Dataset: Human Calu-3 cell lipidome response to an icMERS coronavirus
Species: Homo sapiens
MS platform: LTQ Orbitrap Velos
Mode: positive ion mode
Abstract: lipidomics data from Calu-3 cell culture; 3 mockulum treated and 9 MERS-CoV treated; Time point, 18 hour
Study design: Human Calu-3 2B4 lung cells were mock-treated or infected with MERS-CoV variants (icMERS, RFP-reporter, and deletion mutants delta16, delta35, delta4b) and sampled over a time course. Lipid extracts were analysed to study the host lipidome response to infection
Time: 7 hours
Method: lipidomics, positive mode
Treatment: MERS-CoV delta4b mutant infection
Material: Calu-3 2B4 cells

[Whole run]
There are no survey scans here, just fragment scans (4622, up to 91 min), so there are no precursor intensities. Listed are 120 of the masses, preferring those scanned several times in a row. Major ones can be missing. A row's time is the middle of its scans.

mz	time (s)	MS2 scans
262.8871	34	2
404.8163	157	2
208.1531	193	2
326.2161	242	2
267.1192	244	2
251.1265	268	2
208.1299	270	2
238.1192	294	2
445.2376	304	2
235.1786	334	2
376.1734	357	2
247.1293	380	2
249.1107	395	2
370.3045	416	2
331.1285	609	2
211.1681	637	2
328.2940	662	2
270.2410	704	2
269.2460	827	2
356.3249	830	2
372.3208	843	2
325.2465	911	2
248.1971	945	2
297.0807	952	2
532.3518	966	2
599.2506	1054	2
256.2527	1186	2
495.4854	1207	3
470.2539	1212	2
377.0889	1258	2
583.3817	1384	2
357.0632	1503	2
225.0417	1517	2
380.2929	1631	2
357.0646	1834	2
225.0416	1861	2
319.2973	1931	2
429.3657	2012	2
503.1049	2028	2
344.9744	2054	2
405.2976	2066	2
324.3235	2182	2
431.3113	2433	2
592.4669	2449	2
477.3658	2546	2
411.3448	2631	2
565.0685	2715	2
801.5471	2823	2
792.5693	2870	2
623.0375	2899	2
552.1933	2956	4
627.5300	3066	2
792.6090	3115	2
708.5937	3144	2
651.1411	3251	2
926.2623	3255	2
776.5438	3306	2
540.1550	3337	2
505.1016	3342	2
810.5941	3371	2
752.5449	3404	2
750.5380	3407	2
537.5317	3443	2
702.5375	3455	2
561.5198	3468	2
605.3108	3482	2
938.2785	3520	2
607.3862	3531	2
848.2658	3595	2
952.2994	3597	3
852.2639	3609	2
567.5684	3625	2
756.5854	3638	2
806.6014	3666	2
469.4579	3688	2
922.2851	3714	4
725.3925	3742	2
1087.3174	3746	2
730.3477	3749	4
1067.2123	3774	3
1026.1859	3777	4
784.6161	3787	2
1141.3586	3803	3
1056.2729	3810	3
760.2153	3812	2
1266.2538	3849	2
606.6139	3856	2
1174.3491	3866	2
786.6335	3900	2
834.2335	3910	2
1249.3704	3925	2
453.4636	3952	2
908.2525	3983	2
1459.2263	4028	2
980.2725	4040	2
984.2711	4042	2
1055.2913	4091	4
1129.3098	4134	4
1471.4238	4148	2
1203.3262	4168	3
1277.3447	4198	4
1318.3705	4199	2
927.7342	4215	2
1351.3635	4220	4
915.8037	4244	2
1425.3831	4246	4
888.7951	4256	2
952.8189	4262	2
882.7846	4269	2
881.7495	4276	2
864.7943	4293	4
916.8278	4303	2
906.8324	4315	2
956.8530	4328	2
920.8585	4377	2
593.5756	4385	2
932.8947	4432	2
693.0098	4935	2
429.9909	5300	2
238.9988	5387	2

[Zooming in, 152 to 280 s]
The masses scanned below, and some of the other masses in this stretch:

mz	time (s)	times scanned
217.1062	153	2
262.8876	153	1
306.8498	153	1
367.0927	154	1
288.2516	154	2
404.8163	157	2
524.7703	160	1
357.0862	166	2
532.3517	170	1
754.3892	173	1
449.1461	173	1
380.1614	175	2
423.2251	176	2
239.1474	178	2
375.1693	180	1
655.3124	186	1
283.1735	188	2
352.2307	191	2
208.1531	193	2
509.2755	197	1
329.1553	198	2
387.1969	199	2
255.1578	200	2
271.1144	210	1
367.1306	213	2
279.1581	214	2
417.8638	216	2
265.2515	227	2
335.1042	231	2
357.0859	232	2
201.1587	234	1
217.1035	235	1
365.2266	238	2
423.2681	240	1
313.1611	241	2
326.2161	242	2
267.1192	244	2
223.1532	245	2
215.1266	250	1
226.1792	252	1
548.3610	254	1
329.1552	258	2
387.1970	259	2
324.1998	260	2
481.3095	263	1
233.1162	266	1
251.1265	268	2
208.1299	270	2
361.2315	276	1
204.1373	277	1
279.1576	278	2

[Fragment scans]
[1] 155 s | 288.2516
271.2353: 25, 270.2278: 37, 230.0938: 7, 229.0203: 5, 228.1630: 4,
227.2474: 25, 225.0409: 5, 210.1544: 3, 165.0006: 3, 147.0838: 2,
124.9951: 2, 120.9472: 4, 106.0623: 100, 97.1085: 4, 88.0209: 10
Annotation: Composition C16H34NO3+; not identified further. Confidence 0.91.

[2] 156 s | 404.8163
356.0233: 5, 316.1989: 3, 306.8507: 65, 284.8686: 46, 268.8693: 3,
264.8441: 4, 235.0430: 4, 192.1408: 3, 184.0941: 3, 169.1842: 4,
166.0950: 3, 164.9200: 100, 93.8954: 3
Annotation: Reads as inorganic or metal-containing ion. Confidence 0.80.

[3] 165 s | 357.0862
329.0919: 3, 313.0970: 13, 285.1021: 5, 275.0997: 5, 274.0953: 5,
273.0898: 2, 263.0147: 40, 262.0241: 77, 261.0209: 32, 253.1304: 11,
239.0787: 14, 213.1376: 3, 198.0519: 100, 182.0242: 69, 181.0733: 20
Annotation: Likely Penicillin G, CC1(C)SC2C(NC(=O)Cc3ccccc3)C(=O)N2C1C(=O)O or a close isomer (C16H18N2O4S, [M+Na]+). Confidence 0.76.
Peak assignments:
- m/z 181.0733 C10H10N2Na+ loss of C6H8O4S
- m/z 182.0242 C6H9NNaO2S+ loss of C10H9NO2
- m/z 198.0519 C10H9NNaO2+ loss of C6H9NO2S
- m/z 239.0787 C12H12N2NaO2+ loss of C4H6O2S
- m/z 253.1304 C14H18N2NaO+ loss of C2O3S
- m/z 261.0209 C13H9O4S+ loss of C3H9N2Na
- m/z 275.0997 C12H16N2NaO4+ loss of C4H2S
- m/z 285.1021 C14H18N2NaOS+ loss of C2O3
- m/z 313.0970 C15H18N2NaO2S+ loss of CO2

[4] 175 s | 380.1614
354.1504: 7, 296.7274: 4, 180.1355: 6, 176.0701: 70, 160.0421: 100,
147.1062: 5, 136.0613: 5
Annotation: Best ion formula, uncertain: C18H26N3O4S+. Confidence 0.71.
Peak assignments:
- m/z 160.0421 C6H10NO2S+
- m/z 176.0701 C10H10NO2+

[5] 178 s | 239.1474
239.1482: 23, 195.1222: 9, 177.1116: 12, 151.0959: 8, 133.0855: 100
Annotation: Tentatively pentaethylene glycol, OCCOCCOCCOCCOCCO (C10H22O6, [M+H]+). Confidence 0.68.
Chance of each structure for C10H22O6 [M+H]+:
- 0.68 pentaethylene glycol, OCCOCCOCCOCCOCCO
- 0.32 something else
Peak assignments:
- m/z 133.0855 C6H13O3+ loss of C4H10O3
- m/z 151.0959 C6H15O4+ loss of C4H8O2
- m/z 177.1116 C8H17O4+ loss of C2H6O2
- m/z 195.1222 C8H19O5+ loss of C2H4O
- m/z 239.1482 precursor

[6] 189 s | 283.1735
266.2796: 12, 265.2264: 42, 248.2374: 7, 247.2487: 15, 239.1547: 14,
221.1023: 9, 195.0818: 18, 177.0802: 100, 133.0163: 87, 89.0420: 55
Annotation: Composition C12H27O7+; not identified further. This scan alone may not settle the call. Much of the strong signal is not assigned to this ion.

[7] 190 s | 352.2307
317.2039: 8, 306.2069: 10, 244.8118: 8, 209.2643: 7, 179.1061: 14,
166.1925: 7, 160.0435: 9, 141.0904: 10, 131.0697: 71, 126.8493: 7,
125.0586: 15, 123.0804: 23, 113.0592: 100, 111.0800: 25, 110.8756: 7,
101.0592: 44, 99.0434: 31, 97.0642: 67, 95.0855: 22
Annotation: Ion C16H34NO7+, likely [M+NH4]+ of C16H30O7; structure open. Confidence 0.86.
Peak assignments:
- m/z 95.0855 C7H11+
- m/z 97.0642 C6H9O+
- m/z 99.0434 C5H7O2+
- m/z 101.0592 C5H9O2+
- m/z 111.0800 C7H11O+
- m/z 113.0592 C6H9O2+
- m/z 123.0804 C8H11O+
- m/z 125.0586 C7H9O2+
- m/z 131.0697 C6H11O3+
- m/z 141.0904 C8H13O2+
- m/z 179.1061 C11H15O2+

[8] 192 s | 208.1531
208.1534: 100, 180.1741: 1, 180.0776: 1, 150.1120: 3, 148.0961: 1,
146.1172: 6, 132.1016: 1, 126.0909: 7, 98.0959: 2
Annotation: Best ion formula, uncertain: C9H22NO4+. Confidence 0.71.
Peak assignments:
- m/z 98.0959 C6H12N+
- m/z 126.0909 C7H12NO+
- m/z 132.1016 C6H14NO2+ loss of C3H8O2
- m/z 146.1172 C7H16NO2+ loss of C2H6O2
- m/z 148.0961 C6H14NO3+ loss of C3H8O
- m/z 150.1120 C6H16NO3+ loss of C3H6O
- m/z 208.1534 precursor

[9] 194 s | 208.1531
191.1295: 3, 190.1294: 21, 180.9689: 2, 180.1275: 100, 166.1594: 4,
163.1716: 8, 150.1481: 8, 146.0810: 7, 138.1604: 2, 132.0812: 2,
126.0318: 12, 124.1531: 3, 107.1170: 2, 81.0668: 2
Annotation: Best ion formula, uncertain: C9H22NO4+. This scan alone may not settle the call. Much of the strong signal is not assigned to this ion.

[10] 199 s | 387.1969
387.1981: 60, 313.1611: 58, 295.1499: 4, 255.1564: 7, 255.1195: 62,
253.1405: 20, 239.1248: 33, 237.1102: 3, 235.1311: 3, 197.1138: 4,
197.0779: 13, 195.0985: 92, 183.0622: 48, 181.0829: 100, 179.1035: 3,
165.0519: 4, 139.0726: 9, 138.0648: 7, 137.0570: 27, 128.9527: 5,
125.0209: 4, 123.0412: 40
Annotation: Ion C17H32NaO8+, likely [M+Na]+ of C17H32O8; structure open. Confidence 0.86.
Peak assignments:
- m/z 123.0412 C5H8NaO2+
- m/z 125.0209 C4H6NaO3+
- m/z 137.0570 C6H10NaO2+
- m/z 139.0726 C6H12NaO2+
- m/z 165.0519 C7H10NaO3+
- m/z 181.0829 C8H14NaO3+
- m/z 183.0622 C7H12NaO4+
- m/z 195.0985 C9H16NaO3+ loss of C8H16O5
- m/z 197.0779 C8H14NaO4+ loss of C9H18O4
- m/z 197.1138 C9H18NaO3+ loss of C8H14O5
- m/z 239.1248 C11H20NaO4+ loss of C6H12O4
- m/z 253.1405 C12H22NaO4+ loss of C5H10O4
- m/z 255.1195 C11H20NaO5+ loss of C6H12O3
- m/z 255.1564 C12H24NaO4+ loss of C5H8O4
- m/z 295.1499 C14H24NaO5+ loss of C3H8O3
- m/z 313.1611 C14H26NaO6+ loss of C3H6O2
- m/z 387.1981 precursor

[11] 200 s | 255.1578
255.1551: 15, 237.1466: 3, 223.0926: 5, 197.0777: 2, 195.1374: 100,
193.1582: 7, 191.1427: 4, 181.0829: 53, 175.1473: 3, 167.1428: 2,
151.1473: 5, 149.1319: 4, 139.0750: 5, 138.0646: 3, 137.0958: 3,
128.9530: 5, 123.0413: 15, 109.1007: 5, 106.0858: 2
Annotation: Ion C14H23O4+, likely [M+H]+ of C14H22O4; structure open. Confidence 0.85.
Peak assignments:
- m/z 109.1007 C8H13+ loss of C6H10O4
- m/z 139.0750 C8H11O2+ loss of C6H12O2
- m/z 151.1473 C11H19+ loss of C3H4O4
- m/z 193.1582 C13H21O+ loss of CH2O3
- m/z 195.1374 C12H19O2+ loss of C2H4O2

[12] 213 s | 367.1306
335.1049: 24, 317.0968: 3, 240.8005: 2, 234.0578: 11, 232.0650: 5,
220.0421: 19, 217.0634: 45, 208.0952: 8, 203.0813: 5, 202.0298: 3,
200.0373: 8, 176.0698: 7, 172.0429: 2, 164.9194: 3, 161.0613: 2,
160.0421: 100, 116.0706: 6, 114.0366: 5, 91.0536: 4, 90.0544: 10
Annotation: [M+H]+ of C17H22N2O5S, probably COC(=O)C(NC(=O)Cc1ccccc1)C1NC(C(=O)O)C(C)(C)S1. Confidence 0.72. Class: Carboxylic acids and derivatives.
Chance of each structure for C17H22N2O5S [M+H]+:
- 0.72 COC(=O)C(NC(=O)Cc1ccccc1)C1NC(C(=O)O)C(C)(C)S1
- 0.28 something else
Peak assignments:
- m/z 90.0544 C3H8NO2+
- m/z 114.0366 C5H8NS+
- m/z 116.0706 C5H10NO2+
- m/z 160.0421 C6H10NO2S+ (piece *C1NC(C(=O)O)C(C)(C)S1)
- m/z 176.0698 C10H10NO2+ loss of C7H13NO3S
- m/z 200.0373 C8H10NO3S+ loss of C9H13NO2
- m/z 203.0813 C11H11N2O2+ loss of C6H12O3S
- m/z 220.0421 C11H10NO2S+ loss of C6H13NO3
- m/z 234.0578 C12H12NO2S+ loss of C5H11NO3
- m/z 335.1049 C16H19N2O4S+ loss of CH4O

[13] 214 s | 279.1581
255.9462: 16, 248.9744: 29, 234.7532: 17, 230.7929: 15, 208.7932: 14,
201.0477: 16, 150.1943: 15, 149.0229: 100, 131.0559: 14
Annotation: Best ion formula, uncertain: C16H23O4+. This scan alone may not settle the call.

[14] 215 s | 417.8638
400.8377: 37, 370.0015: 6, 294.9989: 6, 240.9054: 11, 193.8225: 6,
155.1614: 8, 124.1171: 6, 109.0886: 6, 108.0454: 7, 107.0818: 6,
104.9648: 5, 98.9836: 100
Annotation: Reads as inorganic or metal-containing ion. Confidence 0.80.

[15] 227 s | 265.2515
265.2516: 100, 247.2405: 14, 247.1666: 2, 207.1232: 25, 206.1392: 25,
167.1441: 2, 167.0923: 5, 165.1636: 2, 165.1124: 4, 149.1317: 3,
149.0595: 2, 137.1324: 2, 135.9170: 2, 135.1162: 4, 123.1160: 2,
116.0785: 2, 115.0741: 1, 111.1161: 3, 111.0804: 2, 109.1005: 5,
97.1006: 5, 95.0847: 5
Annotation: Best ion formula, uncertain: C18H33O+.

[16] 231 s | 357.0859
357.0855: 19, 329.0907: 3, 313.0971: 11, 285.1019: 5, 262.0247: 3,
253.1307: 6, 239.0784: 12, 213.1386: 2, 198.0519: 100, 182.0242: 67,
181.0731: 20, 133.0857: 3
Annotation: Likely Penicillin G, CC1(C)SC2C(NC(=O)Cc3ccccc3)C(=O)N2C1C(=O)O or a close isomer (C16H18N2O4S, [M+Na]+). Confidence 0.89. Class: Peptidomimetics.
Peak assignments:
- m/z 181.0731 C10H10N2Na+ loss of C6H8O4S
- m/z 182.0242 C6H9NNaO2S+ loss of C10H9NO2
- m/z 198.0519 C10H9NNaO2+ loss of C6H9NO2S
- m/z 239.0784 C12H12N2NaO2+ loss of C4H6O2S
- m/z 253.1307 C14H18N2NaO+ loss of C2O3S
- m/z 285.1019 C14H18N2NaOS+ loss of C2O3
- m/z 313.0971 C15H18N2NaO2S+ loss of CO2
- m/z 357.0855 precursor

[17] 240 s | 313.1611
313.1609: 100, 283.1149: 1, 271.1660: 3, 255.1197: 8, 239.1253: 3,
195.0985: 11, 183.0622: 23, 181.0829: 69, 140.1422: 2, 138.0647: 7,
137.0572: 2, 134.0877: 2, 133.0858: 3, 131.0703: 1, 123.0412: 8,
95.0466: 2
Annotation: Ion C14H26NaO6+, likely [M+Na]+ of C14H26O6; structure open. Confidence 0.87.
Peak assignments:
- m/z 123.0412 C5H8NaO2+ loss of C9H18O4
- m/z 133.0858 C6H13O3+ loss of C8H13NaO3
- m/z 181.0829 C8H14NaO3+ loss of C6H12O3
- m/z 183.0622 C7H12NaO4+ loss of C7H14O2
- m/z 195.0985 C9H16NaO3+ loss of C5H10O3
- m/z 239.1253 C11H20NaO4+ loss of C3H6O2
- m/z 255.1197 C11H20NaO5+ loss of C3H6O
- m/z 313.1609 precursor

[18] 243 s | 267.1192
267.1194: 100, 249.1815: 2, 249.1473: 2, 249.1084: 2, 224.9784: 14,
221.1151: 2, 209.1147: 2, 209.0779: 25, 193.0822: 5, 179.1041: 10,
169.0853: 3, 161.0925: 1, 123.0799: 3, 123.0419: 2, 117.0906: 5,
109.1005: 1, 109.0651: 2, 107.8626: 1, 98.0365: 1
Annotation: Low-mass fragments fit 123.0799 C8H11O+, 117.0906 C6H13O2+, 109.1005 C8H13+, 109.0651 C7H9O+.

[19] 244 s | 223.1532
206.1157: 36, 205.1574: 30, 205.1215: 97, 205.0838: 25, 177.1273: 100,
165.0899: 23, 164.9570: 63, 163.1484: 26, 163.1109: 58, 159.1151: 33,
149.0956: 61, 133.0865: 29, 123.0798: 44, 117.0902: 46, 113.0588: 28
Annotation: Best ion formula, uncertain: C10H23O5+.

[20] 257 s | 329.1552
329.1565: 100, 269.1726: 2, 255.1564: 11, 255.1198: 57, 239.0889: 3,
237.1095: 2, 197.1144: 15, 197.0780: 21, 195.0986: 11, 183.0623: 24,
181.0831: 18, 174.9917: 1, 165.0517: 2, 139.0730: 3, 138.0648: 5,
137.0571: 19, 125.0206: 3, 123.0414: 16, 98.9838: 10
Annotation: Precursor loses C2H2O3 to 255.1564, C5H8O4 to 197.1144. Ranked ion formulas (unconfirmed): C14H26NaO7+, score 0.19.

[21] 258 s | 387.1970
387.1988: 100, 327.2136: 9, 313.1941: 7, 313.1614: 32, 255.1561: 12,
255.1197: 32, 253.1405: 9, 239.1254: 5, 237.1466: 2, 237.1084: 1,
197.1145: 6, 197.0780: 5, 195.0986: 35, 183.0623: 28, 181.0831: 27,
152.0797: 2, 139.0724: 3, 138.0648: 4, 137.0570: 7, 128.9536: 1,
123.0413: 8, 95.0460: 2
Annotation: Ion C17H32NaO8+, likely [M+Na]+ of C17H32O8; structure open. Confidence 0.85.
Peak assignments:
- m/z 95.0460 C4H8NaO+
- m/z 123.0413 C5H8NaO2+
- m/z 137.0570 C6H10NaO2+
- m/z 139.0724 C6H12NaO2+
- m/z 181.0831 C8H14NaO3+
- m/z 183.0623 C7H12NaO4+
- m/z 195.0986 C9H16NaO3+ loss of C8H16O5
- m/z 197.0780 C8H14NaO4+ loss of C9H18O4
- m/z 197.1145 C9H18NaO3+ loss of C8H14O5
- m/z 237.1084 C11H18NaO4+ loss of C6H14O4
- m/z 239.1254 C11H20NaO4+ loss of C6H12O4
- m/z 253.1405 C12H22NaO4+ loss of C5H10O4
- m/z 255.1197 C11H20NaO5+ loss of C6H12O3
- m/z 255.1561 C12H24NaO4+ loss of C5H8O4
- m/z 313.1614 C14H26NaO6+ loss of C3H6O2
- m/z 387.1988 precursor

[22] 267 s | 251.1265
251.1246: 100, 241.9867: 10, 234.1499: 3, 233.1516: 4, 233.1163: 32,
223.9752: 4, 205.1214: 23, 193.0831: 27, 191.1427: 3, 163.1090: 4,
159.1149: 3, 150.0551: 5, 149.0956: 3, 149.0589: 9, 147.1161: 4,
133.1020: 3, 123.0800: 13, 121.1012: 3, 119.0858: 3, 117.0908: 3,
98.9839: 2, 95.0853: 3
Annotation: Precursor loses H2O to 233.1163, CH2O2 to 205.1214, C5H8O4 to 119.0858. Low-mass fragments fit 149.0956 C10H13O+, 147.1161 C11H15+, 123.0800 C8H11O+, 121.1012 C9H13+, 119.0858 C9H11+, 117.0908 C6H13O2+, 95.0853 C7H11+.

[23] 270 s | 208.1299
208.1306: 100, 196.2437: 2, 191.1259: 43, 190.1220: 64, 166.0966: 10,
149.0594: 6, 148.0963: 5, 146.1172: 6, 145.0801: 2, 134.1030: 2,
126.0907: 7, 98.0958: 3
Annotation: Low-mass fragments fit 166.0966 C8H12N3O+, 148.0963 C6H14NO3+, 146.1172 C7H16NO2+, 126.0907 C7H12NO+.

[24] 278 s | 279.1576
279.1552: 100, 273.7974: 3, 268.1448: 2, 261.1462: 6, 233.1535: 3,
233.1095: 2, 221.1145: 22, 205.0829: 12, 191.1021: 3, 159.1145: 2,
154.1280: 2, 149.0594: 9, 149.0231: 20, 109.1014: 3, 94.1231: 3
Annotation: Precursor loses CH2O2 to 233.1535. Low-mass fragments fit 109.1014 C8H13+.

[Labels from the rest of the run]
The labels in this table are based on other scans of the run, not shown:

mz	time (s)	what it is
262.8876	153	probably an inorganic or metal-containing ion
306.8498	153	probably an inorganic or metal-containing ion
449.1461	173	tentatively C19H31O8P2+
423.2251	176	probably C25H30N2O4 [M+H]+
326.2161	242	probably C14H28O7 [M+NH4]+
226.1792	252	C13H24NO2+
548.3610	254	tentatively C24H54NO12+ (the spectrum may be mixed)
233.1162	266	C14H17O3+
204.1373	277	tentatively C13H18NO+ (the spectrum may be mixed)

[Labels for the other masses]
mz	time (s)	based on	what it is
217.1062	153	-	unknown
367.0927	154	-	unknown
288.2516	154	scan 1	C16H34NO3+
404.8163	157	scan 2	probably an inorganic or metal-containing ion
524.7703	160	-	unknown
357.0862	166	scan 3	likely Penicillin G or an isomer, C16H18N2O4S [M+Na]+
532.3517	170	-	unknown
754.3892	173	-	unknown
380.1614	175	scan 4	tentatively C18H26N3O4S+
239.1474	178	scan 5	tentatively pentaethylene glycol, C10H22O6 [M+H]+, usually a lab contaminant
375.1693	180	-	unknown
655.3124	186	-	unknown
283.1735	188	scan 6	probably C12H27O7+ (the spectrum may be mixed)
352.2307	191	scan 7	probably C16H30O7 [M+NH4]+
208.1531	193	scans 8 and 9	tentatively C9H22NO4+
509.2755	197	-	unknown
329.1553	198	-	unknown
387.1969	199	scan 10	probably C17H32O8 [M+Na]+
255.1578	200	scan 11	probably C14H22O4 [M+H]+
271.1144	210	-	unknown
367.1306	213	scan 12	likely COC(=O)C(NC(=O)Cc1ccccc1)C1NC(C(=O)O)C(C)(C)S1, C17H22N2O5S [M+H]+
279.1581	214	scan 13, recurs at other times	tentatively C16H23O4+ (perhaps background, or a peak's tail)
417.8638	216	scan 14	probably an inorganic or metal-containing ion
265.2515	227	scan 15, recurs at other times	tentatively C18H33O+ (perhaps background, or a peak's tail)
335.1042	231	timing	probably [M+H]+ of the molecule that gives 357.0859 (likely Penicillin G or an isomer)
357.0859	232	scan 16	likely Penicillin G or an isomer, C16H18N2O4S [M+Na]+
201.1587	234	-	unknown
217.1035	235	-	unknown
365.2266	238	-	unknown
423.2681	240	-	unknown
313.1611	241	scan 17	probably C14H26O6 [M+Na]+
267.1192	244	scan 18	unknown
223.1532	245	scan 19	tentatively C10H23O5+
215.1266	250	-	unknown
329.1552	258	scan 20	unknown
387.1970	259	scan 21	probably C17H32O8 [M+Na]+
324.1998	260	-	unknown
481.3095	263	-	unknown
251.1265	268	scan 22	unknown
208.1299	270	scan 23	unknown
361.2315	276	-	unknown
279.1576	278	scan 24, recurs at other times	unknown (perhaps background, or a peak's tail)

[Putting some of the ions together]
- At 232 s, 2 masses probably come from one molecule, likely Penicillin G or an isomer (C16H18N2O4S): 357.0859 [M+Na]+ and 335.1042 [M+H]+.